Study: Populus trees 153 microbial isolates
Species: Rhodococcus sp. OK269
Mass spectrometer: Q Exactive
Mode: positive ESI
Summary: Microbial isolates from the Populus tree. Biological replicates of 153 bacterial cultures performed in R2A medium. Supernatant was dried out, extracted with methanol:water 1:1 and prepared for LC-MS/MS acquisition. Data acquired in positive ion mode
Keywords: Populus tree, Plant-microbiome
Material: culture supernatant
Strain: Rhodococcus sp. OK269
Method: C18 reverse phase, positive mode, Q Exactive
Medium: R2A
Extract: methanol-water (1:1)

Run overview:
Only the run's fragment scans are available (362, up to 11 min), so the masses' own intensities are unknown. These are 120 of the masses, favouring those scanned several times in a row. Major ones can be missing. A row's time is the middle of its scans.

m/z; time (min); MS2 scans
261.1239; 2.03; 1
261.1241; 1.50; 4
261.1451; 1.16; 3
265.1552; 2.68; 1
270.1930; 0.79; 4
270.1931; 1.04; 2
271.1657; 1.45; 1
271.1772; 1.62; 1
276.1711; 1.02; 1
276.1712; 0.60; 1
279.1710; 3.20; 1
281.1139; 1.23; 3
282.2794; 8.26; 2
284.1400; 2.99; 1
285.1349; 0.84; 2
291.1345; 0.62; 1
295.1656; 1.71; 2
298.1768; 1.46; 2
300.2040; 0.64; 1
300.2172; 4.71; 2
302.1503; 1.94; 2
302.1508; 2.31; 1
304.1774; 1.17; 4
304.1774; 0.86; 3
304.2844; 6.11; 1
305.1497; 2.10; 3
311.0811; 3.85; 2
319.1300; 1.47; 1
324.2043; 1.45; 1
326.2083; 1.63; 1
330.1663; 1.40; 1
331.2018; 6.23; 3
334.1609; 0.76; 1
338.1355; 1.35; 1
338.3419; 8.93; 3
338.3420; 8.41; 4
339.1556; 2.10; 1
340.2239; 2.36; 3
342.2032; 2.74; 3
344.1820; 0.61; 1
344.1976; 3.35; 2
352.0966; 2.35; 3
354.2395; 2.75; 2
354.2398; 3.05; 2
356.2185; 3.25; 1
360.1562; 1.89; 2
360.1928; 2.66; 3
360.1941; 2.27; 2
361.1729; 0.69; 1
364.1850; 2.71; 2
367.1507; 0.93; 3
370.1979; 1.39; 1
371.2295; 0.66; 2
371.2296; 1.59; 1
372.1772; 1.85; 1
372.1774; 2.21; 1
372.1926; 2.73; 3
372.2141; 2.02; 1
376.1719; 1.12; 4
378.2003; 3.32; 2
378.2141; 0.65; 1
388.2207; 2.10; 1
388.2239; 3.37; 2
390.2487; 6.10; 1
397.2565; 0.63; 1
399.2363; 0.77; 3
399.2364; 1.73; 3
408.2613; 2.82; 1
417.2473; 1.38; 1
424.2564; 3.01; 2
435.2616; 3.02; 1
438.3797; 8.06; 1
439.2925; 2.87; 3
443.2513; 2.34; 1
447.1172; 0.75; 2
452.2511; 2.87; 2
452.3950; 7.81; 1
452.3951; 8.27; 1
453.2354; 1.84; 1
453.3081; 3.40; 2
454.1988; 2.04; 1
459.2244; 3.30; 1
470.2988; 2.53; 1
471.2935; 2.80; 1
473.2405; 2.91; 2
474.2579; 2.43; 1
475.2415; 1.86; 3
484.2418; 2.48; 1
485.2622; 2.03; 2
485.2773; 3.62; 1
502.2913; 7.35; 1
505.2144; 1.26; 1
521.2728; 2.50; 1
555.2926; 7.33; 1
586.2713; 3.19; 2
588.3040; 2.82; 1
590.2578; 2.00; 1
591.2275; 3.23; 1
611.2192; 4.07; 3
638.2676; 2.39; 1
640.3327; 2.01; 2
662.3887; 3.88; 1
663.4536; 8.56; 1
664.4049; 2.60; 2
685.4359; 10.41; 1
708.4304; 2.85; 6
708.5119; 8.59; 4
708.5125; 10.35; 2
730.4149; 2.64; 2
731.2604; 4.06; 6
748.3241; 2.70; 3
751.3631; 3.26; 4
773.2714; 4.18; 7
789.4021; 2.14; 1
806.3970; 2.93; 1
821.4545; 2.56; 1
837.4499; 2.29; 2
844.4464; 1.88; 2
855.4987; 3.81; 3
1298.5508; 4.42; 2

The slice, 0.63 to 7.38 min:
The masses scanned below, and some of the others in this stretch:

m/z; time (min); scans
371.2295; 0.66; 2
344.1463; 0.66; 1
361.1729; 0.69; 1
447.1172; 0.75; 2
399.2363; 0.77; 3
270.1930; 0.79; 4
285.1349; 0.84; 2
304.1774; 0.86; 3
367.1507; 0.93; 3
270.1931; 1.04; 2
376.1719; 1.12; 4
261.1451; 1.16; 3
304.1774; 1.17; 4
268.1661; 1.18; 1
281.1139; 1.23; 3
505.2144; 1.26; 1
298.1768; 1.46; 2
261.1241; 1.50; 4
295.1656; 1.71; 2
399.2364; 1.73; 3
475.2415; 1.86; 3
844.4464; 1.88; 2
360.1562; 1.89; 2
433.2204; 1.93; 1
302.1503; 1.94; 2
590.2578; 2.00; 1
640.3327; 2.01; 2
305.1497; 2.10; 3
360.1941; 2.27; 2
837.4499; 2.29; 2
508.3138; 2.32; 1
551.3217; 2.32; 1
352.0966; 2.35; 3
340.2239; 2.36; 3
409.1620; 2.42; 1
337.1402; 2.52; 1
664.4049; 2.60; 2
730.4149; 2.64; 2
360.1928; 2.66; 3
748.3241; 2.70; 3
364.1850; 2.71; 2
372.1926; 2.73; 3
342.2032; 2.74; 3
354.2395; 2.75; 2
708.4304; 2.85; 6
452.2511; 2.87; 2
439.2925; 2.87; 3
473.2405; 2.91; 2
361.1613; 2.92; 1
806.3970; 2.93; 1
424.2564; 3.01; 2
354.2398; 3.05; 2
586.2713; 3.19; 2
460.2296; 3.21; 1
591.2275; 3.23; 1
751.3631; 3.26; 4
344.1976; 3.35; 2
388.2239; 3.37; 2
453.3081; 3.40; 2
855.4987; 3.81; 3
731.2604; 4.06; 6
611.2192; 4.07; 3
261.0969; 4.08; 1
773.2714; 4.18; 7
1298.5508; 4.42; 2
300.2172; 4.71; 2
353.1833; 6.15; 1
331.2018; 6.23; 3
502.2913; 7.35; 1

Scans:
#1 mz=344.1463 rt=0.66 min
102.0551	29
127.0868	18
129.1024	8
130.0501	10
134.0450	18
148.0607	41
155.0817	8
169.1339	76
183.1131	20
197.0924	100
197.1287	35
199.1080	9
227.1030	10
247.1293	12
Likely formula C14H21N3O7 ([M+H]+, ion C14H22N3O7+).
Fragment ions:
- m/z 247.1293 C10H19N2O5+ (C4H3NO2 lost)
- m/z 227.1030 C10H15N2O4+ (C4H7NO3 lost)
- m/z 199.1080 C9H15N2O3+ (C5H7NO4 lost)
- m/z 197.1287 C10H17N2O2+ (C4H5NO5 lost)
- m/z 197.0924 C9H13N2O3+ (C5H9NO4 lost)
- m/z 183.1131 C9H15N2O2+ (C5H7NO5 lost)
- m/z 169.1339 C9H17N2O+ (C5H5NO6 lost)
- m/z 155.0817 C7H11N2O2+ (C7H11NO5 lost)
- m/z 148.0607 C5H10NO4+ (C9H12N2O3 lost)
- m/z 134.0450 C4H8NO4+
- m/z 130.0501 C5H8NO3+
- m/z 129.1024 C6H13N2O+
- m/z 127.0868 C6H11N2O+
- m/z 102.0551 C4H8NO2+

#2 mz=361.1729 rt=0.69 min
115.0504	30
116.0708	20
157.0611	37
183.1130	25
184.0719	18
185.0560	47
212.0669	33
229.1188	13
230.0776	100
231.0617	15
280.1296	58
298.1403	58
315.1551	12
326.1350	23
Comes out with scan 1, and the two masses fit one molecule, C14H21N3O7, as [M+H]+ there and [M+NH4]+ here. So this ion is probably C14H25N4O7+.
Fragment ions:
- m/z 326.1350 C14H20N3O6+ (H2O + NH3 lost)
- m/z 298.1403 C13H20N3O5+ (CH5NO2 lost)
- m/z 280.1296 C13H18N3O4+
- m/z 231.0617 C8H11N2O6+ (C6H14N2O lost)
- m/z 230.0776 C8H12N3O5+ (C6H13NO2 lost)
- m/z 229.1188 C10H17N2O4+ (C4H8N2O3 lost)
- m/z 212.0669 C8H10N3O4+ (C6H15NO3 lost)
- m/z 185.0560 C7H9N2O4+ (C7H16N2O3 lost)
- m/z 184.0719 C7H10N3O3+ (C7H15NO4 lost)
- m/z 183.1130 C9H15N2O2+ (C5H10N2O5 lost)
- m/z 157.0611 C6H9N2O3+
- m/z 116.0708 C5H10NO2+
- m/z 115.0504 C4H7N2O2+

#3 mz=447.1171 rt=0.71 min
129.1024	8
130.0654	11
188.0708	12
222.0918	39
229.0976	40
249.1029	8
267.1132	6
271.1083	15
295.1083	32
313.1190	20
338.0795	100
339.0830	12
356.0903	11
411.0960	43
Neutral losses: 2 H2O to 411.0960. By mass alone: 130.0654 C9H8N+, 129.1024 C6H13N2O+. Ranked ion formulas (unconfirmed): C18H24ClN2O9+ 0.25.

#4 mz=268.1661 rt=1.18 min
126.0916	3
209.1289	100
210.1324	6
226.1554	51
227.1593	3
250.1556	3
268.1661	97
Likely formula C13H21N3O3 ([M+H]+, ion C13H22N3O3+). Class: Carboxylic acids and derivatives.
Structure candidates for C13H21N3O3 [M+H]+, most likely first:
- CC(=O)NCCCCC1NC(=O)C2CCCN2C1=O (in silico) 0.21
- something else 0.79
Fragment ions:
- m/z 268.1661 precursor
- m/z 226.1554 C11H20N3O2+ (C2H2O lost)
- m/z 209.1289 C11H17N2O2+ (C2H5NO lost)

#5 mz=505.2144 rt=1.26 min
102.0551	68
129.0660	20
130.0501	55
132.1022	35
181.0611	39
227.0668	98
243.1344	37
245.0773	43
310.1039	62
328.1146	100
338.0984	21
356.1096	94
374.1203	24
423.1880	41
Likely formula C20H32N4O11 ([M+H]+, ion C20H33N4O11+). Class: Polypeptides.
Fragment ions:
- m/z 374.1203 C14H20N3O9+ (C6H13NO2 lost)
- m/z 356.1096 C14H18N3O8+ (C6H15NO3 lost)
- m/z 328.1146 C13H18N3O7+ (C7H15NO4 lost)
- m/z 310.1039 C13H16N3O6+ (C7H17NO5 lost)
- m/z 245.0773 C9H13N2O6+
- m/z 243.1344 C11H19N2O4+
- m/z 227.0668 C9H11N2O5+
- m/z 181.0611 C8H9N2O3+
- m/z 132.1022 C6H14NO2+
- m/z 130.0501 C5H8NO3+
- m/z 129.0660 C5H9N2O2+
- m/z 102.0551 C4H8NO2+

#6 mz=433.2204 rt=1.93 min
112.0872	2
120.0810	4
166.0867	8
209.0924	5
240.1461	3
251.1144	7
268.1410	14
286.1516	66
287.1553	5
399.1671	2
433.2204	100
Likely formula C20H28N6O5 ([M+H]+, ion C20H29N6O5+).
Structure candidates, most likely first:
- N=C(N)NCCCC(NC(=O)C1CCC(=O)N1)C(=O)NC(Cc1ccccc1)C(=O)O as [M+H]+ (in silico) 0.14
- Glu-Arg-Phe, NC(N)=NCCCC(NC(=O)C(N)CCC(=O)O)C(=O)NC(Cc1ccccc1)C(=O)O as [M+H-H2O]+ 0.04
- something else 0.82
Fragment ions:
- m/z 433.2204 precursor
- m/z 286.1516 C11H20N5O4+ (C9H9NO lost)
- m/z 268.1410 C11H18N5O3+ (C9H11NO2 lost)
- m/z 251.1144 C11H15N4O3+ (C9H14N2O2 lost)
- m/z 240.1461 C10H18N5O2+ (C10H11NO3 lost)
- m/z 209.0924 C10H13N2O3+
- m/z 166.0867 C9H12NO2+
- m/z 120.0810 C8H10N+

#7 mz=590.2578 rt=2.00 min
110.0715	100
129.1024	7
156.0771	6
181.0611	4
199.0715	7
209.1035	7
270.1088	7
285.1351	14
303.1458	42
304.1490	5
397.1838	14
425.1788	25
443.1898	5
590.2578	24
Likely formula C26H35N7O9 ([M+H]+, ion C26H36N7O9+).
Structure candidates for C26H35N7O9 [M+H]+, most likely first:
- CC(NC(=O)C(CO)NC(=O)C(N)CCC(=O)O)C(=O)NC(Cc1cnc[nH]1)C(=O)NC(Cc1ccccc1)C(=O)O (in silico) 0.21
- something else 0.79
Fragment ions:
- m/z 590.2578 precursor
- m/z 443.1898 C17H27N6O8+ (C9H9NO lost)
- m/z 425.1788 C17H25N6O7+ (C9H11NO2 lost)
- m/z 397.1838 C16H25N6O6+ (C10H11NO3 lost)
- m/z 303.1458 C15H19N4O3+
- m/z 285.1351 C15H17N4O2+
- m/z 270.1088 C11H16N3O5+
- m/z 209.1035 C9H13N4O2+
- m/z 199.0715 C8H11N2O4+
- m/z 181.0611 C8H9N2O3+
- m/z 156.0771 C6H10N3O2+
- m/z 129.1024 C6H13N2O+
- m/z 110.0715 C5H8N3+

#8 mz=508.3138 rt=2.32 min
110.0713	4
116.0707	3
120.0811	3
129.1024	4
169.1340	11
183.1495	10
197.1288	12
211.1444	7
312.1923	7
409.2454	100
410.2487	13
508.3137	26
Likely formula C25H41N5O6 ([M+H]+, ion C25H42N5O6+).
Fragment ions:
- m/z 508.3137 precursor
- m/z 409.2454 C20H33N4O5+ (C5H9NO lost)
- m/z 312.1923 C15H26N3O4+ (C10H16N2O2 lost)
- m/z 211.1444 C11H19N2O2+
- m/z 197.1288 C10H17N2O2+
- m/z 183.1495 C10H19N2O+
- m/z 169.1340 C9H17N2O+
- m/z 129.1024 C6H13N2O+

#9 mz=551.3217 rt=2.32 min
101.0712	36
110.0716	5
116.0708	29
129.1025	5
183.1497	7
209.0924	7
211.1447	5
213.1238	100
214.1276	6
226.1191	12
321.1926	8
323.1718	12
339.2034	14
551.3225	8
Likely formula C26H42N6O7 ([M+H]+, ion C26H43N6O7+).
Fragment ions:
- m/z 551.3225 precursor
- m/z 339.2034 C16H27N4O4+
- m/z 323.1718 C15H23N4O4+
- m/z 321.1926 C16H25N4O3+
- m/z 226.1191 C10H16N3O3+
- m/z 213.1238 C10H17N2O3+
- m/z 211.1447 C11H19N2O2+
- m/z 209.0924 C10H13N2O3+
- m/z 183.1497 C10H19N2O+
- m/z 129.1025 C6H13N2O+
- m/z 116.0708 C5H10NO2+
- m/z 110.0716 C5H8N3+
- m/z 101.0712 C4H9N2O+

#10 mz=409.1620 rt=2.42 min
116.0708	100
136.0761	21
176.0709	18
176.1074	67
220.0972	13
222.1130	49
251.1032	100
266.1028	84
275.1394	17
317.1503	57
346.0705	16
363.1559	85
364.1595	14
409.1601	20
Likely formula C19H24N2O8 ([M+H]+, ion C19H25N2O8+).
Fragment ions:
- m/z 409.1601 precursor
- m/z 363.1559 C18H23N2O6+ (CH2O2 lost)
- m/z 317.1503 C17H21N2O4+ (C2H4O4 lost)
- m/z 275.1394 C15H19N2O3+ (C4H6O5 lost)
- m/z 266.1028 C13H16NO5+ (C6H9NO3 lost)
- m/z 251.1032 C12H15N2O4+ (C7H10O4 lost)
- m/z 222.1130 C12H16NO3+ (C7H9NO5 lost)
- m/z 220.0972 C12H14NO3+ (C7H11NO5 lost)
- m/z 176.1074 C11H14NO+
- m/z 176.0709 C10H10NO2+
- m/z 136.0761 C8H10NO+
- m/z 116.0708 C5H10NO2+

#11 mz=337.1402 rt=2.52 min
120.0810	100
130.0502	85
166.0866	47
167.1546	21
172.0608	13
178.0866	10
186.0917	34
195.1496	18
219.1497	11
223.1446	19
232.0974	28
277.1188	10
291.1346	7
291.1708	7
Likely formula C16H20N2O6 ([M+H]+, ion C16H21N2O6+).
Structure candidates for C16H20N2O6 [M+H]+, most likely first:
- CC(=O)NC(CCC(=O)NC(Cc1ccccc1)C(=O)O)C(=O)O (in silico) 0.19
- something else 0.81
Fragment ions:
- m/z 291.1346 C15H19N2O4+ (CH2O2 lost)
- m/z 277.1188 C14H17N2O4+ (C2H4O2 lost)
- m/z 232.0974 C13H14NO3+ (C3H7NO3 lost)
- m/z 223.1446 C12H19N2O2+ (C4H2O4 lost)
- m/z 219.1497 C13H19N2O+ (C3H2O5 lost)
- m/z 186.0917 C12H12NO+ (C4H9NO5 lost)
- m/z 178.0866 C10H12NO2+ (C6H9NO4 lost)
- m/z 172.0608 C7H10NO4+ (C9H11NO2 lost)
- m/z 166.0866 C9H12NO2+ (C7H9NO4 lost)
- m/z 130.0502 C5H8NO3+
- m/z 120.0810 C8H10N+

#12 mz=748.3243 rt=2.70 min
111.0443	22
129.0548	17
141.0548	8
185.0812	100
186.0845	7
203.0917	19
Tentative composition C30H54NO20+.
Fragment ions:
- m/z 203.0917 C9H15O5+
- m/z 185.0812 C9H13O4+
- m/z 141.0548 C7H9O3+
- m/z 129.0548 C6H9O3+
- m/z 111.0443 C6H7O2+

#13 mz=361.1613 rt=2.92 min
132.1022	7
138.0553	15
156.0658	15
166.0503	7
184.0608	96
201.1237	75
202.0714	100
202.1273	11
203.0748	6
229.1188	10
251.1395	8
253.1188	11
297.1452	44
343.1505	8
Likely formula C15H24N2O8 ([M+H]+, ion C15H25N2O8+). Class: Carboxylic acids and derivatives.
Fragment ions:
- m/z 343.1505 C15H23N2O7+ (H2O lost)
- m/z 297.1452 C14H21N2O5+ (CH2O2 + H2O lost)
- m/z 253.1188 C12H17N2O4+ (C3H8O4 lost)
- m/z 251.1395 C13H19N2O3+ (C2H6O5 lost)
- m/z 229.1188 C10H17N2O4+ (C5H8O4 lost)
- m/z 202.0714 C8H12NO5+ (C7H13NO3 lost)
- m/z 201.1237 C9H17N2O3+ (C6H8O5 lost)
- m/z 184.0608 C8H10NO4+ (C7H15NO4 lost)
- m/z 166.0503 C8H8NO3+ (C7H17NO5 lost)
- m/z 156.0658 C7H10NO3+
- m/z 138.0553 C7H8NO2+
- m/z 132.1022 C6H14NO2+

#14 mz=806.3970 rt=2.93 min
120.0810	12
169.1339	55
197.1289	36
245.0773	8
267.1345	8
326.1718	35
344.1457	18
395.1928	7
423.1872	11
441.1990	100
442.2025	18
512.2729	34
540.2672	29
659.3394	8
By mass alone: 169.1339 C9H17N2O+, 120.0810 C8H10N+.

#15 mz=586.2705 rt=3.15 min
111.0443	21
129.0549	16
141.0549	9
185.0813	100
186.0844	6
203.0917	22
By mass alone: 141.0549 C7H9O3+, 129.0549 C6H9O3+, 111.0443 C6H7O2+.

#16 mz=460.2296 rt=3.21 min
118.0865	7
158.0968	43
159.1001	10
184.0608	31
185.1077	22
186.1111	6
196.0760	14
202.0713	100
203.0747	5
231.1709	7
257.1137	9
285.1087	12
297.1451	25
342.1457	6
Likely formula C20H33N3O9 ([M+H]+, ion C20H34N3O9+).
Fragment ions:
- m/z 342.1457 C18H20N3O4+
- m/z 297.1451 C14H21N2O5+ (C6H13NO4 lost)
- m/z 285.1087 C12H17N2O6+ (C8H17NO3 lost)
- m/z 257.1137 C11H17N2O5+
- m/z 231.1709 C11H23N2O3+
- m/z 202.0713 C8H12NO5+
- m/z 196.0760 C13H10NO+
- m/z 185.1077 C12H13N2+
- m/z 184.0608 C8H10NO4+
- m/z 158.0968 C11H12N+
- m/z 118.0865 C5H12NO2+

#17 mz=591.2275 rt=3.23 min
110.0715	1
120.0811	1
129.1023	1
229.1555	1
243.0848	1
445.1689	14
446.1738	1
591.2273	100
Tentative composition C25H36N4NaO11+. Another ion of the same compound would help confirm this.
Fragment ions:
- m/z 591.2273 precursor
- m/z 129.1023 C6H13N2O+
- m/z 120.0811 C8H10N+
- m/z 110.0715 C5H8N3+

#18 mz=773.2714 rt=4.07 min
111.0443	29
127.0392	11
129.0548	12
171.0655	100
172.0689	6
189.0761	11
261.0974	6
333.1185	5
By mass alone: 171.0655 C8H11O4+, 129.0548 C6H9O3+, 127.0392 C6H7O3+, 111.0443 C6H7O2+.

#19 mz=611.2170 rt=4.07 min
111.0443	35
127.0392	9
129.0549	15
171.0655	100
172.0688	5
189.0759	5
By mass alone: 171.0655 C8H11O4+, 129.0549 C6H9O3+, 127.0392 C6H7O3+, 111.0443 C6H7O2+.

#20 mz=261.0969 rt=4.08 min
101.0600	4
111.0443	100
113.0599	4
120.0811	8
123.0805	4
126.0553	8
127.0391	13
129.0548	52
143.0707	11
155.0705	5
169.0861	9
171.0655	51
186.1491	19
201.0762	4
The ion is C11H17O7+.
Fragment ions:
- m/z 201.0762 C9H13O5+ (C2H4O2 lost)
- m/z 171.0655 C8H11O4+ (C3H6O3 lost)
- m/z 169.0861 C9H13O3+ (C2H4O4 lost)
- m/z 155.0705 C8H11O3+ (C3H6O4 lost)
- m/z 143.0707 C7H11O3+ (C4H6O4 lost)
- m/z 129.0548 C6H9O3+ (C5H8O4 lost)
- m/z 127.0391 C6H7O3+ (C5H10O4 lost)
- m/z 113.0599 C6H9O2+ (C5H8O5 lost)
- m/z 111.0443 C6H7O2+ (C5H10O5 lost)

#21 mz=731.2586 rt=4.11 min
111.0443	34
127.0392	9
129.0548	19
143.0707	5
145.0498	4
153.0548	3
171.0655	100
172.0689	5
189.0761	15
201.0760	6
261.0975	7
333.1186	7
Tentative composition C29H47O21+.
Fragment ions:
- m/z 333.1186 C14H21O9+
- m/z 261.0975 C11H17O7+
- m/z 201.0760 C9H13O5+
- m/z 189.0761 C8H13O5+
- m/z 171.0655 C8H11O4+
- m/z 143.0707 C7H11O3+
- m/z 129.0548 C6H9O3+
- m/z 127.0392 C6H7O3+
- m/z 111.0443 C6H7O2+

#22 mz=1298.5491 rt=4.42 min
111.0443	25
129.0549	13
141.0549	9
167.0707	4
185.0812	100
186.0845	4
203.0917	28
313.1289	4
By mass alone: 141.0549 C7H9O3+, 129.0549 C6H9O3+, 111.0443 C6H7O2+.

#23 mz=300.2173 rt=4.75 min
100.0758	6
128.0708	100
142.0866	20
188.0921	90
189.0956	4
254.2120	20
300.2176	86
Likely formula C16H29NO4 ([M+H]+, ion C16H30NO4+).
Structure candidates for C16H29NO4 [M+H]+, most likely first:
- 4-(2-ethylhexoxy)-4-oxo-2-pyrrolidin-1-ylbutanoic acid, CCCCC(CC)COC(=O)CC(C(=O)O)N1CCCC1 0.22
- CCCCC(CC)COC(=O)CCN1CCCC1C(=O)O (in silico) 0.08
- something else 0.70
Fragment ions:
- m/z 300.2176 precursor
- m/z 254.2120 C15H28NO2+ (CH2O2 lost)
- m/z 188.0921 C8H14NO4+ (C8H16 lost)
- m/z 142.0866 C7H12NO2+ (C9H18O2 lost)
- m/z 128.0708 C6H10NO2+ (C10H20O2 lost)
- m/z 100.0758 C5H10NO+

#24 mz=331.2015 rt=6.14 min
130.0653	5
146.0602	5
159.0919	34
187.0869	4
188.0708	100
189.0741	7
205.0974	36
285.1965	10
[M+H]+ of Trp-C8:0 (C19H26N2O3); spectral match. CCCCCCCC(=O)NC(Cc1c[nH]c2ccccc12)C(=O)O.
Fragment ions:
- m/z 285.1965 C18H25N2O+ (CH2O2 lost)
- m/z 205.0974 C11H13N2O2+ (piece *NC(Cc1c[nH]c2ccccc12)C(=O)O)
- m/z 188.0708 C11H10NO2+ (piece *C(Cc1c[nH]c2ccccc12)C(=O)O)
- m/z 187.0869 C11H11N2O+ (C8H16O2 lost)
- m/z 159.0919 C10H11N2+ tryptophan immonium
- m/z 146.0602 C9H8NO+ (C10H19NO2 lost)
- m/z 130.0653 C9H8N+ indolylmethyl (quinolinium)

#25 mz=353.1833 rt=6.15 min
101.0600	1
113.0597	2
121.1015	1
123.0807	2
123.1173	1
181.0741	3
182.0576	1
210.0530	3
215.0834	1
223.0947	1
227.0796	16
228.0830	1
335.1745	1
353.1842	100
Appears at about the same time as scan 24, and the two masses fit one molecule, C19H26N2O3, as [M+H]+ there and [M+Na]+ here. Likely Trp-C8:0, CCCCCCCC(=O)NC(Cc1c[nH]c2ccccc12)C(=O)O or a close isomer (C19H26N2O3, [M+Na]+).
Structure candidates for C19H26N2O3 [M+Na]+, most likely first:
- Trp-C8:0, CCCCCCCC(=O)NC(Cc1c[nH]c2ccccc12)C(=O)O 0.40
- 3-(1H-indol-3-yl)-2-(2-propylpentanoylamino)propanoic acid, CCCC(CCC)C(=O)NC(Cc1c[nH]c2ccccc12)C(=O)O 0.04
- something else 0.56
Fragment ions:
- m/z 353.1842 precursor
- m/z 335.1745 C19H24N2NaO2+ (H2O lost)
- m/z 227.0796 C11H12N2NaO2+ (C8H14O lost)
- m/z 210.0530 C11H9NNaO2+ (C8H17NO lost)
- m/z 182.0576 C10H9NNaO+ (C9H17NO2 lost)
- m/z 181.0741 C10H10N2Na+ (C9H16O3 lost)
- m/z 123.1173 C9H15+
- m/z 123.0807 C8H11O+
- m/z 121.1015 C9H13+
- m/z 113.0597 C6H9O2+
- m/z 101.0600 C5H9O2+

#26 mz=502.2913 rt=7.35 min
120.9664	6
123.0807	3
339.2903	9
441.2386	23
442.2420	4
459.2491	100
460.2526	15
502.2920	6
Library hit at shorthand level: LPE 18:1 | C23H46NO7P | [M+Na]+.
Fragment ions:
- m/z 502.2920 precursor
- m/z 459.2491 C21H41NaO7P+ (C2H5N lost)
- m/z 441.2386 C21H39NaO6P+ (C2H7NO lost)
- m/z 339.2903 C21H39O3+ (C2H7NNaO4P lost)

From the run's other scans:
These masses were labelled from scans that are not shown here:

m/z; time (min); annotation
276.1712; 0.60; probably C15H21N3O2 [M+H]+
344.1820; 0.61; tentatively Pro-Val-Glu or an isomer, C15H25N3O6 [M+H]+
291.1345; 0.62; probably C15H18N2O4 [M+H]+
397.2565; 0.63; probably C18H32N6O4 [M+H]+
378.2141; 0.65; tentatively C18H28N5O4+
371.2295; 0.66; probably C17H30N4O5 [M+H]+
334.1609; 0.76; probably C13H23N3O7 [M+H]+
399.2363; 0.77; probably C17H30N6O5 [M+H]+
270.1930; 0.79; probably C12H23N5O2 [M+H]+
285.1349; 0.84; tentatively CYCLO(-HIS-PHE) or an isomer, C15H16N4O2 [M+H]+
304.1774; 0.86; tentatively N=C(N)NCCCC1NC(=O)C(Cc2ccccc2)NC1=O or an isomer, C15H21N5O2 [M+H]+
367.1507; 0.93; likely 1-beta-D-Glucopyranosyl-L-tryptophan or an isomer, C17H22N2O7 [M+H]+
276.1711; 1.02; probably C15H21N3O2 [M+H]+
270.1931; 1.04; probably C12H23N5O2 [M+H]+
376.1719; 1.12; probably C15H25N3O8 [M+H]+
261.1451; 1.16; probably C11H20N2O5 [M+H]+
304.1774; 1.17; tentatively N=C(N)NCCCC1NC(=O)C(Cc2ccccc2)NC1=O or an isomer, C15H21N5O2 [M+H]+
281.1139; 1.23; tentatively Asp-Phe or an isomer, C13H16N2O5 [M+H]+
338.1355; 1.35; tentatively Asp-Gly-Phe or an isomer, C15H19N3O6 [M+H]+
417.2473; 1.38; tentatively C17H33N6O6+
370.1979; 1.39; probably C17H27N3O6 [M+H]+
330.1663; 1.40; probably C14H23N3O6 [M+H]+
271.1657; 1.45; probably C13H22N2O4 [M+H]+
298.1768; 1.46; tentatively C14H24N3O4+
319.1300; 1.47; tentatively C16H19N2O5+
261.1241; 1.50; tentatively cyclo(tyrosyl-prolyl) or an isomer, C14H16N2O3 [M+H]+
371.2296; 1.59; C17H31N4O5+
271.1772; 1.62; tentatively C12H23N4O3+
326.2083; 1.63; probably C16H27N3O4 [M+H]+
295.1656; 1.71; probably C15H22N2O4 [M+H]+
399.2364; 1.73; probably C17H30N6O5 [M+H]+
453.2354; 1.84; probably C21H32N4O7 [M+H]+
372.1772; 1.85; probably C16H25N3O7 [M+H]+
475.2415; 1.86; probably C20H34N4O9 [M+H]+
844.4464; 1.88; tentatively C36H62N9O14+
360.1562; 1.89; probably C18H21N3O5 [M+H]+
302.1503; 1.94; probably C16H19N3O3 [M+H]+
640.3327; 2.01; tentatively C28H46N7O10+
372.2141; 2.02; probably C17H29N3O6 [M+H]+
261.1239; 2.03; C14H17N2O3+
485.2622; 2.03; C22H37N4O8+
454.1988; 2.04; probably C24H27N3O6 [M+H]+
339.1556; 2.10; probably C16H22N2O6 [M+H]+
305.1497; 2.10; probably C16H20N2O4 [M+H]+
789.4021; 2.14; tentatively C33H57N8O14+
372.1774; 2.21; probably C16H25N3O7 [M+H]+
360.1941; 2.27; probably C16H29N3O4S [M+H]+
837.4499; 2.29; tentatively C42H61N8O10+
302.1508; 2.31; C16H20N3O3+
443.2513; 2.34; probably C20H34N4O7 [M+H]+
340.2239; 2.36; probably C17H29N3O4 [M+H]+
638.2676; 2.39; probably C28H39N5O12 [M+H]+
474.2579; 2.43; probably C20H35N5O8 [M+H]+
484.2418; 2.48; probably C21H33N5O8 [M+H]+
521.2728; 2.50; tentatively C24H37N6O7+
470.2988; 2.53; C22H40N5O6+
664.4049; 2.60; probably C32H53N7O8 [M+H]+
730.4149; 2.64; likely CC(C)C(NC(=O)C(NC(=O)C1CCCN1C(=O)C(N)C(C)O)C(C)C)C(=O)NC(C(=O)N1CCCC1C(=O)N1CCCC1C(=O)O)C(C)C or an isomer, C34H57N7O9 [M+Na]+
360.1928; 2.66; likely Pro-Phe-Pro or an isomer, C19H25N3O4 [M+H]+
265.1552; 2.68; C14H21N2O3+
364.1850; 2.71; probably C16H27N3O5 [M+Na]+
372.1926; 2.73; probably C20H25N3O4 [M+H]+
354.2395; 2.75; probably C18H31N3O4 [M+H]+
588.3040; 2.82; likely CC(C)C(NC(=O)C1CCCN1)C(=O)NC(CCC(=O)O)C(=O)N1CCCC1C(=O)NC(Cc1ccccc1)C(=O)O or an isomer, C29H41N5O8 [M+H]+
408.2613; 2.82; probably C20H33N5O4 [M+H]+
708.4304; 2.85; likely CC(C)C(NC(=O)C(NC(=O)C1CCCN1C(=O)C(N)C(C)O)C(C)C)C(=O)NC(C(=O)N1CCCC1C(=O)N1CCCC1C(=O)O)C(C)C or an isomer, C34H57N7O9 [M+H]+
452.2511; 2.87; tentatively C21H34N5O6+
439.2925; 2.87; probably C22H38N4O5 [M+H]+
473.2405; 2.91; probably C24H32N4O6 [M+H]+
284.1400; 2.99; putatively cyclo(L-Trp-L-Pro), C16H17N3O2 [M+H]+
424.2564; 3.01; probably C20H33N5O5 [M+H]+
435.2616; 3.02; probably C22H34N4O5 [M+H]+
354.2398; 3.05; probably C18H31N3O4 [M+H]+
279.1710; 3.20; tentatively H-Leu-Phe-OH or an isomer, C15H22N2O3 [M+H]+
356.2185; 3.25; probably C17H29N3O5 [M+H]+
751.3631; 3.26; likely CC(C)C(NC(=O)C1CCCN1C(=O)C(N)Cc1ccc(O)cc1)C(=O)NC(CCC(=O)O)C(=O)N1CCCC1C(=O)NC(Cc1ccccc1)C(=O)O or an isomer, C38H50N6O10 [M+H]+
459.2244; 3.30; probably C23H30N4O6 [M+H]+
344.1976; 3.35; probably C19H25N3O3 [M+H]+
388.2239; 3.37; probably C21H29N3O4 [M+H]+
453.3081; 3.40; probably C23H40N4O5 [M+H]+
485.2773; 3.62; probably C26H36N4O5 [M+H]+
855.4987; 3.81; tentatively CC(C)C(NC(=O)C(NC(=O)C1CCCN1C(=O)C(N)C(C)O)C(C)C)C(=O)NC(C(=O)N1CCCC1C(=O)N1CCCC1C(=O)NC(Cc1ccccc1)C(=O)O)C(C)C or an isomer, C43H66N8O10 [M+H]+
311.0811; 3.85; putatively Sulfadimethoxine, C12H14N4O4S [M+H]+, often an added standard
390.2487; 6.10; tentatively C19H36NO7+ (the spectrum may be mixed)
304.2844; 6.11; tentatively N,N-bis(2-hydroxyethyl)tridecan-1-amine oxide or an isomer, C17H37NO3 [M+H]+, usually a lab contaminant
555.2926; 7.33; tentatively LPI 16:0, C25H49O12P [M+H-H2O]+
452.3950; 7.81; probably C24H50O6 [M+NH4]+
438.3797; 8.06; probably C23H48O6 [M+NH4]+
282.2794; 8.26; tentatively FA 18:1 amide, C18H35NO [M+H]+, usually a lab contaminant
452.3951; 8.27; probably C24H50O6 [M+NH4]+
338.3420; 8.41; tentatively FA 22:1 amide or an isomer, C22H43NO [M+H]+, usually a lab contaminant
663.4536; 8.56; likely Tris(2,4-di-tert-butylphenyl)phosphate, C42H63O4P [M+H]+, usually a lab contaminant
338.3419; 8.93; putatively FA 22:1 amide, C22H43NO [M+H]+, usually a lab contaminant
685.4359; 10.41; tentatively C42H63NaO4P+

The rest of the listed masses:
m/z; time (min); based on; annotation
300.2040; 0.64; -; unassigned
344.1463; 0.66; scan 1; probably C14H21N3O7 [M+H]+
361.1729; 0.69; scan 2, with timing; probably [M+NH4]+ of the molecule that gives 344.1463 (C14H21N3O7)
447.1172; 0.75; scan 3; unassigned
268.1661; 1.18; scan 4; probably C13H21N3O3 [M+H]+
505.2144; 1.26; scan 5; probably C20H32N4O11 [M+H]+
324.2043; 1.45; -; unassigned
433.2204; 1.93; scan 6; probably C20H28N6O5 [M+H]+
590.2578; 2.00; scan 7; probably C26H35N7O9 [M+H]+
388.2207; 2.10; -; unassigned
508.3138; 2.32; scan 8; probably C25H41N5O6 [M+H]+
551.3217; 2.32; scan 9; probably C26H42N6O7 [M+H]+
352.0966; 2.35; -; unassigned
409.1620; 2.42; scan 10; probably C19H24N2O8 [M+H]+
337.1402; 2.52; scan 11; probably C16H20N2O6 [M+H]+
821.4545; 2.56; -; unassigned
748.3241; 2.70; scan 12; tentatively C30H54NO20+
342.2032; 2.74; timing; probably [M+H]+ of the molecule that gives 364.1850 (C16H27N3O5)
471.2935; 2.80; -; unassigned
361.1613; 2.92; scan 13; probably C15H24N2O8 [M+H]+
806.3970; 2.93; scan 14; unassigned
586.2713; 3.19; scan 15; unassigned
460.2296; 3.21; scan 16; probably C20H33N3O9 [M+H]+
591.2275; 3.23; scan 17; tentatively C25H36N4NaO11+
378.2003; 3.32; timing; probably [M+Na]+ of the molecule that gives 356.2185 (C17H29N3O5)
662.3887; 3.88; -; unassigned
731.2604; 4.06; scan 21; tentatively C29H47O21+
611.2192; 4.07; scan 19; unassigned
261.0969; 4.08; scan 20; C11H17O7+
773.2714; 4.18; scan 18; unassigned
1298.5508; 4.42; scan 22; unassigned
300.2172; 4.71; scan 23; probably C16H29NO4 [M+H]+
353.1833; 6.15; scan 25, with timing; probably [M+Na]+ of the molecule that gives 331.2018 (putatively Trp-C8:0)
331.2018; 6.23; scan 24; putatively Trp-C8:0, C19H26N2O3 [M+H]+
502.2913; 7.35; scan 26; putatively LPE 18:1, C23H46NO7P [M+Na]+
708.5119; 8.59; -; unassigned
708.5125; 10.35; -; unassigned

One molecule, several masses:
- At 0.66 min, 2 masses probably come from one molecule, C14H21N3O7: 344.1463 [M+H]+ and 361.1729 [M+NH4]+.
- At 2.71 min, 2 masses probably come from one molecule, C16H27N3O5: 364.1850 [M+Na]+ and 342.2032 [M+H]+.
- At 3.25 min, 2 masses probably come from one molecule, C17H29N3O5: 356.2185 [M+H]+ and 378.2003 [M+Na]+.
- At 6.23 min, 2 masses probably come from one molecule, putatively Trp-C8:0 (C19H26N2O3): 331.2018 [M+H]+ and 353.1833 [M+Na]+.